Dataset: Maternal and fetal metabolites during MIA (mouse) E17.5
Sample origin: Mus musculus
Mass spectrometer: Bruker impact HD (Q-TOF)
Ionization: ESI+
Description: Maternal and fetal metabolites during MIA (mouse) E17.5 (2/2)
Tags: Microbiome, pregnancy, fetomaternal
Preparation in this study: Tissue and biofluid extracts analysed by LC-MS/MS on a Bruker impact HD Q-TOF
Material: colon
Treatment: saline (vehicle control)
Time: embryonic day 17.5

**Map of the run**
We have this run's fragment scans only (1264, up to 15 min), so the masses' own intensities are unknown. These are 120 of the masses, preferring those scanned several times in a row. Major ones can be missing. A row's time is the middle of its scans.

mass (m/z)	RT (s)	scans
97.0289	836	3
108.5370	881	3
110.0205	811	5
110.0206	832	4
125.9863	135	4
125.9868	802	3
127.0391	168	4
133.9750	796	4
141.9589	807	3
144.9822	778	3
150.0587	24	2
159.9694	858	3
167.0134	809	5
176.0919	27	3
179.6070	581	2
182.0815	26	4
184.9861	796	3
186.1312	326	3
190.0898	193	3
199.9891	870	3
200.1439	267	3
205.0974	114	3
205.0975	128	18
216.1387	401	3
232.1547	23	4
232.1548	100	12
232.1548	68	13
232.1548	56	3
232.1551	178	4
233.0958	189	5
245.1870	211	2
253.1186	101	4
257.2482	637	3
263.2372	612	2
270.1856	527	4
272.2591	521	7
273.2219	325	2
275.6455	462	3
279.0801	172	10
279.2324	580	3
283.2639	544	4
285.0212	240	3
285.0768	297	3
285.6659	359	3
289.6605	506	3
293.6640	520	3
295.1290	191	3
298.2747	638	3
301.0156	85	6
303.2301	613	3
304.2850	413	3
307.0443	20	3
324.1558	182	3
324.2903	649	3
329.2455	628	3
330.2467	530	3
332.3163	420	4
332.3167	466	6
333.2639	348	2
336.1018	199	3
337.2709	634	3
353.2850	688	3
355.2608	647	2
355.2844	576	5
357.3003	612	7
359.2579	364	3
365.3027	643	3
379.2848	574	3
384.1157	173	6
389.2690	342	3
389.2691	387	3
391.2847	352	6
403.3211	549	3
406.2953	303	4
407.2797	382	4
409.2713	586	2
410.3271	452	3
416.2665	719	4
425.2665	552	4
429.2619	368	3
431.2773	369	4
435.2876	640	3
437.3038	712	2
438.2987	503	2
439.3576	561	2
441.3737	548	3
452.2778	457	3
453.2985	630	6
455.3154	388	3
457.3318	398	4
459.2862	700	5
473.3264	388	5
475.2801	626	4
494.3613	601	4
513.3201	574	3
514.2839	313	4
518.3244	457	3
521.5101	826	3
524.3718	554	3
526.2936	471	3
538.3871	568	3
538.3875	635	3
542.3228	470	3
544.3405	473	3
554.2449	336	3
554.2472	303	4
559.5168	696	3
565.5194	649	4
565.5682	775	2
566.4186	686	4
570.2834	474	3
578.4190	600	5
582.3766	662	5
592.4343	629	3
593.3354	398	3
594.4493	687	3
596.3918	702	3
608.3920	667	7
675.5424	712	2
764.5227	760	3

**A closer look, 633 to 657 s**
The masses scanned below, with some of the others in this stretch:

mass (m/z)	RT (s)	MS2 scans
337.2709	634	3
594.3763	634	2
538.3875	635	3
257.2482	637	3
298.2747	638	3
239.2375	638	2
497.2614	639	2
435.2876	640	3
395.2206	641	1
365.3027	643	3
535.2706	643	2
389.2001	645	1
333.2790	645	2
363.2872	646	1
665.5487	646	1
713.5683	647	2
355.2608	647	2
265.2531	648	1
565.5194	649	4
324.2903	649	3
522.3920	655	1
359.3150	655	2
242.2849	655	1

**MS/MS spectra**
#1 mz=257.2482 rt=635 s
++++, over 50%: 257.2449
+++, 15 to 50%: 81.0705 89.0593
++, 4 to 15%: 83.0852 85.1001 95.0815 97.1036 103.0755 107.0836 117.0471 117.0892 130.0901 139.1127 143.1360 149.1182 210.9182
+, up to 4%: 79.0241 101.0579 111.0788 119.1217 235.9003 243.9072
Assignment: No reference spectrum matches. No confident formula. Low-mass fragments fit 103.0755 C5H11O2+, 83.0852 C6H11+.

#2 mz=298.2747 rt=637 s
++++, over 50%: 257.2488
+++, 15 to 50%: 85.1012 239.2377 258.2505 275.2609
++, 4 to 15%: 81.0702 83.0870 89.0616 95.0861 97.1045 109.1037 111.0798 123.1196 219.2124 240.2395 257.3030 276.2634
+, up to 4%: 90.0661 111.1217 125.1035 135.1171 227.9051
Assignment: Best ion formula, uncertain: C18H36NO2+. This ion alone may not settle the call.
Fragment ions:
- 257.2488 C16H33O2+ loss of C2H3N
- 239.2377 C16H31O+ loss of C2H5NO
- 111.0798 C7H11O+
- 95.0861 C7H11+
- 85.1012 C6H13+
- 81.0702 C6H9+

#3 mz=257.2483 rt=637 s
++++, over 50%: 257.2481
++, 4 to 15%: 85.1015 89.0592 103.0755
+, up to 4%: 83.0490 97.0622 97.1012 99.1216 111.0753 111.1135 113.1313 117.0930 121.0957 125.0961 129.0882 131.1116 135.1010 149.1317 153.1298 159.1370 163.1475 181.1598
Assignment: Composition C16H33O2+; not identified further.

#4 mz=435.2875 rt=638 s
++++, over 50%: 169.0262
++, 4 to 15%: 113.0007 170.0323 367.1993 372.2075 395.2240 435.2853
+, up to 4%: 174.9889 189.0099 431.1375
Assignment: Ion C22H44O6P+, likely [M+H]+ of C22H43O6P; structure open. A better scan would help confirm this.
Fragment ions:
- 435.2853 C22H44O6P+ precursor
- 169.0262 C4H10O5P+
- 113.0007 CH6O4P+
Possible structures for C22H43O6P [M+H]+ (probability):
- CCCCCCCCC=CCCCCCCC=COCC(O)COP(=O)(O)OC (in silico) (0.13)
- other (0.87)

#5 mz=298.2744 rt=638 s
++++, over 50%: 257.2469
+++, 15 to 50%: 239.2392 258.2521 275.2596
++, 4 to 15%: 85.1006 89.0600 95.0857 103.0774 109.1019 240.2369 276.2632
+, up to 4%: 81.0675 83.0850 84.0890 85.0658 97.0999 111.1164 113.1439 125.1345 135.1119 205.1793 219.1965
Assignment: Composition C18H36NO2+; not identified further. This ion alone may not settle the call.

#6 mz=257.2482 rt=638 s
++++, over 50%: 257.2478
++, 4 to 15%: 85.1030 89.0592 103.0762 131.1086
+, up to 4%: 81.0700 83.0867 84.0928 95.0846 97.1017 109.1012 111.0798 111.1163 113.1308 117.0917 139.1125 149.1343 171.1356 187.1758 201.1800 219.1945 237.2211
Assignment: Composition C16H33O2+; not identified further.

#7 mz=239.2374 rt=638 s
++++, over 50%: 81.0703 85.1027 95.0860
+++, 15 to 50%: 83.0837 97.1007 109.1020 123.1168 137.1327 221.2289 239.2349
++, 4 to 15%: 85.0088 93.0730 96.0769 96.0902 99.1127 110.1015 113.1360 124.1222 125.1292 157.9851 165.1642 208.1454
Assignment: Composition C16H31O+; not identified further. This ion alone may not settle the call.
Fragment ions:
- 239.2349 C16H31O+ precursor
- 165.1642 C12H21+ loss of C4H10O
- 137.1327 C10H17+
- 123.1168 C9H15+
- 109.1020 C8H13+
- 97.1007 C7H13+
- 95.0860 C7H11+
- 81.0703 C6H9+

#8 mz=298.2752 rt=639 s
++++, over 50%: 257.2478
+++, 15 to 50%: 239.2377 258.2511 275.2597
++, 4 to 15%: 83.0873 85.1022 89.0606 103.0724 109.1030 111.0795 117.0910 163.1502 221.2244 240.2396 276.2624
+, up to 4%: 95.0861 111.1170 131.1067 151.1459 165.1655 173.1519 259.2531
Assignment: Best ion formula, uncertain: C18H36NO2+. This ion alone may not settle the call.
Fragment ions:
- 257.2478 C16H33O2+ loss of C2H3N
- 239.2377 C16H31O+ loss of C2H5NO
- 117.0910 C6H13O2+
- 85.1022 C6H13+

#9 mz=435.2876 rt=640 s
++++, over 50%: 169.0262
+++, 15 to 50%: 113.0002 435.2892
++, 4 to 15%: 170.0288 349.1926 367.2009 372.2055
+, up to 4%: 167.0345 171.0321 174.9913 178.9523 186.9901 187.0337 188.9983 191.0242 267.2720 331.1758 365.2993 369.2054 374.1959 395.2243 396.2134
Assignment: Ion C22H44O6P+, likely [M+H]+ of C22H43O6P; structure open. A better scan would help confirm this.
Fragment ions:
- 435.2892 C22H44O6P+ precursor
- 169.0262 C4H10O5P+
- 113.0002 CH6O4P+
Possible structures for C22H43O6P [M+H]+ (probability):
- CCCCCCCCC=CCCCCCCC=COCC(O)COP(=O)(O)OC (in silico) (0.12)
- other (0.88)

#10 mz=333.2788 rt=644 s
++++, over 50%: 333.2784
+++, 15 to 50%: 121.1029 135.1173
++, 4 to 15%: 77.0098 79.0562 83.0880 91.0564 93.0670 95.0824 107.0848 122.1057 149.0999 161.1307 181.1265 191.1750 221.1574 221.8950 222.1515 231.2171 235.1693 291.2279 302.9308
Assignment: Composition C22H37O2+; not identified further.

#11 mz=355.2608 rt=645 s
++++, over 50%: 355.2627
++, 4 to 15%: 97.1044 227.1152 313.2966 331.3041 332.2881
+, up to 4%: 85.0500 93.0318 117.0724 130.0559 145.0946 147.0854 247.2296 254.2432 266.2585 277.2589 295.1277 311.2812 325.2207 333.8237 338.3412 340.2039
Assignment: Composition C22H36NaO2+; not identified further. This ion alone may not settle the call.

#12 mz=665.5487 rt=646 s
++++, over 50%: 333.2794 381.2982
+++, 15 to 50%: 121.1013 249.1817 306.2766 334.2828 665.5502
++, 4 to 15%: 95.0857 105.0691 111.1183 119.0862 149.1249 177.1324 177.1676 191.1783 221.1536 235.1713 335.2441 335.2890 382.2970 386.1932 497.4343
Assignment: Possibly a dimer of the ion at 333.2794. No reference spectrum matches. No confident formula. Low-mass fragments fit 121.1013 C9H13+, 119.0862 C9H11+, 95.0857 C7H11+.

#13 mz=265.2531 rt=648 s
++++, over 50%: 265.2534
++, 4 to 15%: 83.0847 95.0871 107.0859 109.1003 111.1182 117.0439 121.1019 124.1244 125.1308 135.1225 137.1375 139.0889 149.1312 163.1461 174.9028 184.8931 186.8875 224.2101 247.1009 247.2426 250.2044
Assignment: Composition C18H33O+; not identified further.

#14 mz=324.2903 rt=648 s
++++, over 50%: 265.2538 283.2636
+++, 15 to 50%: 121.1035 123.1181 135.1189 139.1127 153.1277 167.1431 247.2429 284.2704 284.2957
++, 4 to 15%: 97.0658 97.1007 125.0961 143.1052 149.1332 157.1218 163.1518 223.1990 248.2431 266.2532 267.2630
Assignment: Best ion formula, uncertain: C20H38NO2+.
Fragment ions:
- 283.2636 C18H35O2+ loss of C2H3N
- 265.2538 C18H33O+ loss of C2H5NO
- 247.2429 C18H31+ loss of C2H7NO2
- 167.1431 C11H19O+
- 157.1218 C9H17O2+
- 153.1277 C10H17O+
- 149.1332 C11H17+
- 139.1127 C9H15O+
- 125.0961 C8H13O+
- 123.1181 C9H15+
- 97.1007 C7H13+
- 97.0658 C6H9O+

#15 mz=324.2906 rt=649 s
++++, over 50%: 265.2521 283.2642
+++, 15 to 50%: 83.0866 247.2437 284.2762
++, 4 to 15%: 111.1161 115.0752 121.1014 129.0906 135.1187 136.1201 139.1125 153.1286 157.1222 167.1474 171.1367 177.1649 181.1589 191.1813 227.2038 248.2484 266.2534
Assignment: Best ion formula, uncertain: C20H38NO2+.

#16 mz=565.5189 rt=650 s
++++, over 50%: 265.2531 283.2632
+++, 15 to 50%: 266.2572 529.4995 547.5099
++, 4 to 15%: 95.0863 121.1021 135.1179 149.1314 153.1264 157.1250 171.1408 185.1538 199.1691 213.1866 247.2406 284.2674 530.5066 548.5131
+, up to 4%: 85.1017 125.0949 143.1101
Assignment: Composition C36H69O4+; not identified further. Class: Fatty Acyls.
Fragment ions:
- 547.5099 C36H67O3+ loss of H2O
- 529.4995 C36H65O2+ loss of 2 H2O
- 283.2632 C18H35O2+
- 265.2531 C18H33O+
- 199.1691 C12H23O2+
- 185.1538 C11H21O2+
- 135.1179 C10H15+
- 121.1021 C9H13+
- 95.0863 C7H11+

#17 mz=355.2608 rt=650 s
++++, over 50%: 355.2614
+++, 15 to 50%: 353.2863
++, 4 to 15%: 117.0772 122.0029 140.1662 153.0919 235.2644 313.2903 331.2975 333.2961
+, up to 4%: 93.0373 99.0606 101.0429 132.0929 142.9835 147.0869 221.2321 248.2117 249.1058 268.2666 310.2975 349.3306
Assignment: Best ion formula, uncertain: C22H36NaO2+. This ion alone may not settle the call.

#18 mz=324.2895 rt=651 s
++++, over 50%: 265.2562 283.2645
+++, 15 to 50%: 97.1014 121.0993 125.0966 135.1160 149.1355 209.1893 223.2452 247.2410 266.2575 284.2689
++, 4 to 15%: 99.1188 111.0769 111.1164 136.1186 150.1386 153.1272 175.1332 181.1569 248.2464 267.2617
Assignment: Best ion formula, uncertain: C20H38NO2+.

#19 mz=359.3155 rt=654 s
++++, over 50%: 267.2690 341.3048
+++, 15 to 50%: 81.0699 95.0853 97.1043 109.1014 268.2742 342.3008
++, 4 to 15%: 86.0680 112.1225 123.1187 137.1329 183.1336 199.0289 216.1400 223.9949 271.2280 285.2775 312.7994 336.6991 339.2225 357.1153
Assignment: A weak lead: MG 18:0, C21H42O4, [M+H]+.
Fragment ions:
- 341.3048 C21H41O3+ loss of H2O
- 271.2280 C16H31O3+ loss of C5H12O
- 267.2690 C18H35O+ loss of C3H8O3
- 137.1329 C10H17+
- 109.1014 C8H13+
- 95.0853 C7H11+
- 81.0699 C6H9+

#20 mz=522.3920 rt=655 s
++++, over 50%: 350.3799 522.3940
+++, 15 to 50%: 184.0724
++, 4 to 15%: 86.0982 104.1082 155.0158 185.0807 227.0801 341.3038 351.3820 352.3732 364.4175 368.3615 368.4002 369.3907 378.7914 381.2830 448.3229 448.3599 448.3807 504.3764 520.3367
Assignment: Best ion formula, uncertain: C27H57NO6P+.

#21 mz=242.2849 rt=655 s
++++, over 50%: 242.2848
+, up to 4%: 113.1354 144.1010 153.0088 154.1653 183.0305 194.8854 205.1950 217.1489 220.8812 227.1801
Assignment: Best ion formula, uncertain: C16H36N+.

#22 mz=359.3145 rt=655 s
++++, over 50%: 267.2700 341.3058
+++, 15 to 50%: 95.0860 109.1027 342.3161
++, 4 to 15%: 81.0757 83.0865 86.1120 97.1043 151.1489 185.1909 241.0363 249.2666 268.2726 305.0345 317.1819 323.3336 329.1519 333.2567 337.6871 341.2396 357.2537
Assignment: Composition C21H43O4+; not identified further. A better scan would help confirm this.

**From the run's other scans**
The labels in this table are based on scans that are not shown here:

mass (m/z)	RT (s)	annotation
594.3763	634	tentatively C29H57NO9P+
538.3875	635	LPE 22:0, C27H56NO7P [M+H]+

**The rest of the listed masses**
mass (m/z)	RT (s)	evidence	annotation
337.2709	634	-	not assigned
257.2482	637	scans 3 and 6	probably C16H33O2+
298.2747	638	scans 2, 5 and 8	tentatively C18H36NO2+
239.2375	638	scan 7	probably C16H31O+
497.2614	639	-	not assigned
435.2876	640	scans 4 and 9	probably C22H43O6P [M+H]+
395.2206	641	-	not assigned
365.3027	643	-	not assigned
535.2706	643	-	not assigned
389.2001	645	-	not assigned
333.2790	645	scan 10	probably C22H37O2+
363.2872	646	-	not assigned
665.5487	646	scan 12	not assigned
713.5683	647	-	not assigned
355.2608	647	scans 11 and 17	probably C22H36NaO2+
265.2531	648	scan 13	probably C18H33O+
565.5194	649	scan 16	C36H69O4+
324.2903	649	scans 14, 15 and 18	tentatively C20H38NO2+
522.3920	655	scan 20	tentatively C27H57NO6P+
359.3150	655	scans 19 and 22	tentatively MG 18:0, C21H42O4 [M+H]+
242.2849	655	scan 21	tentatively C16H36N+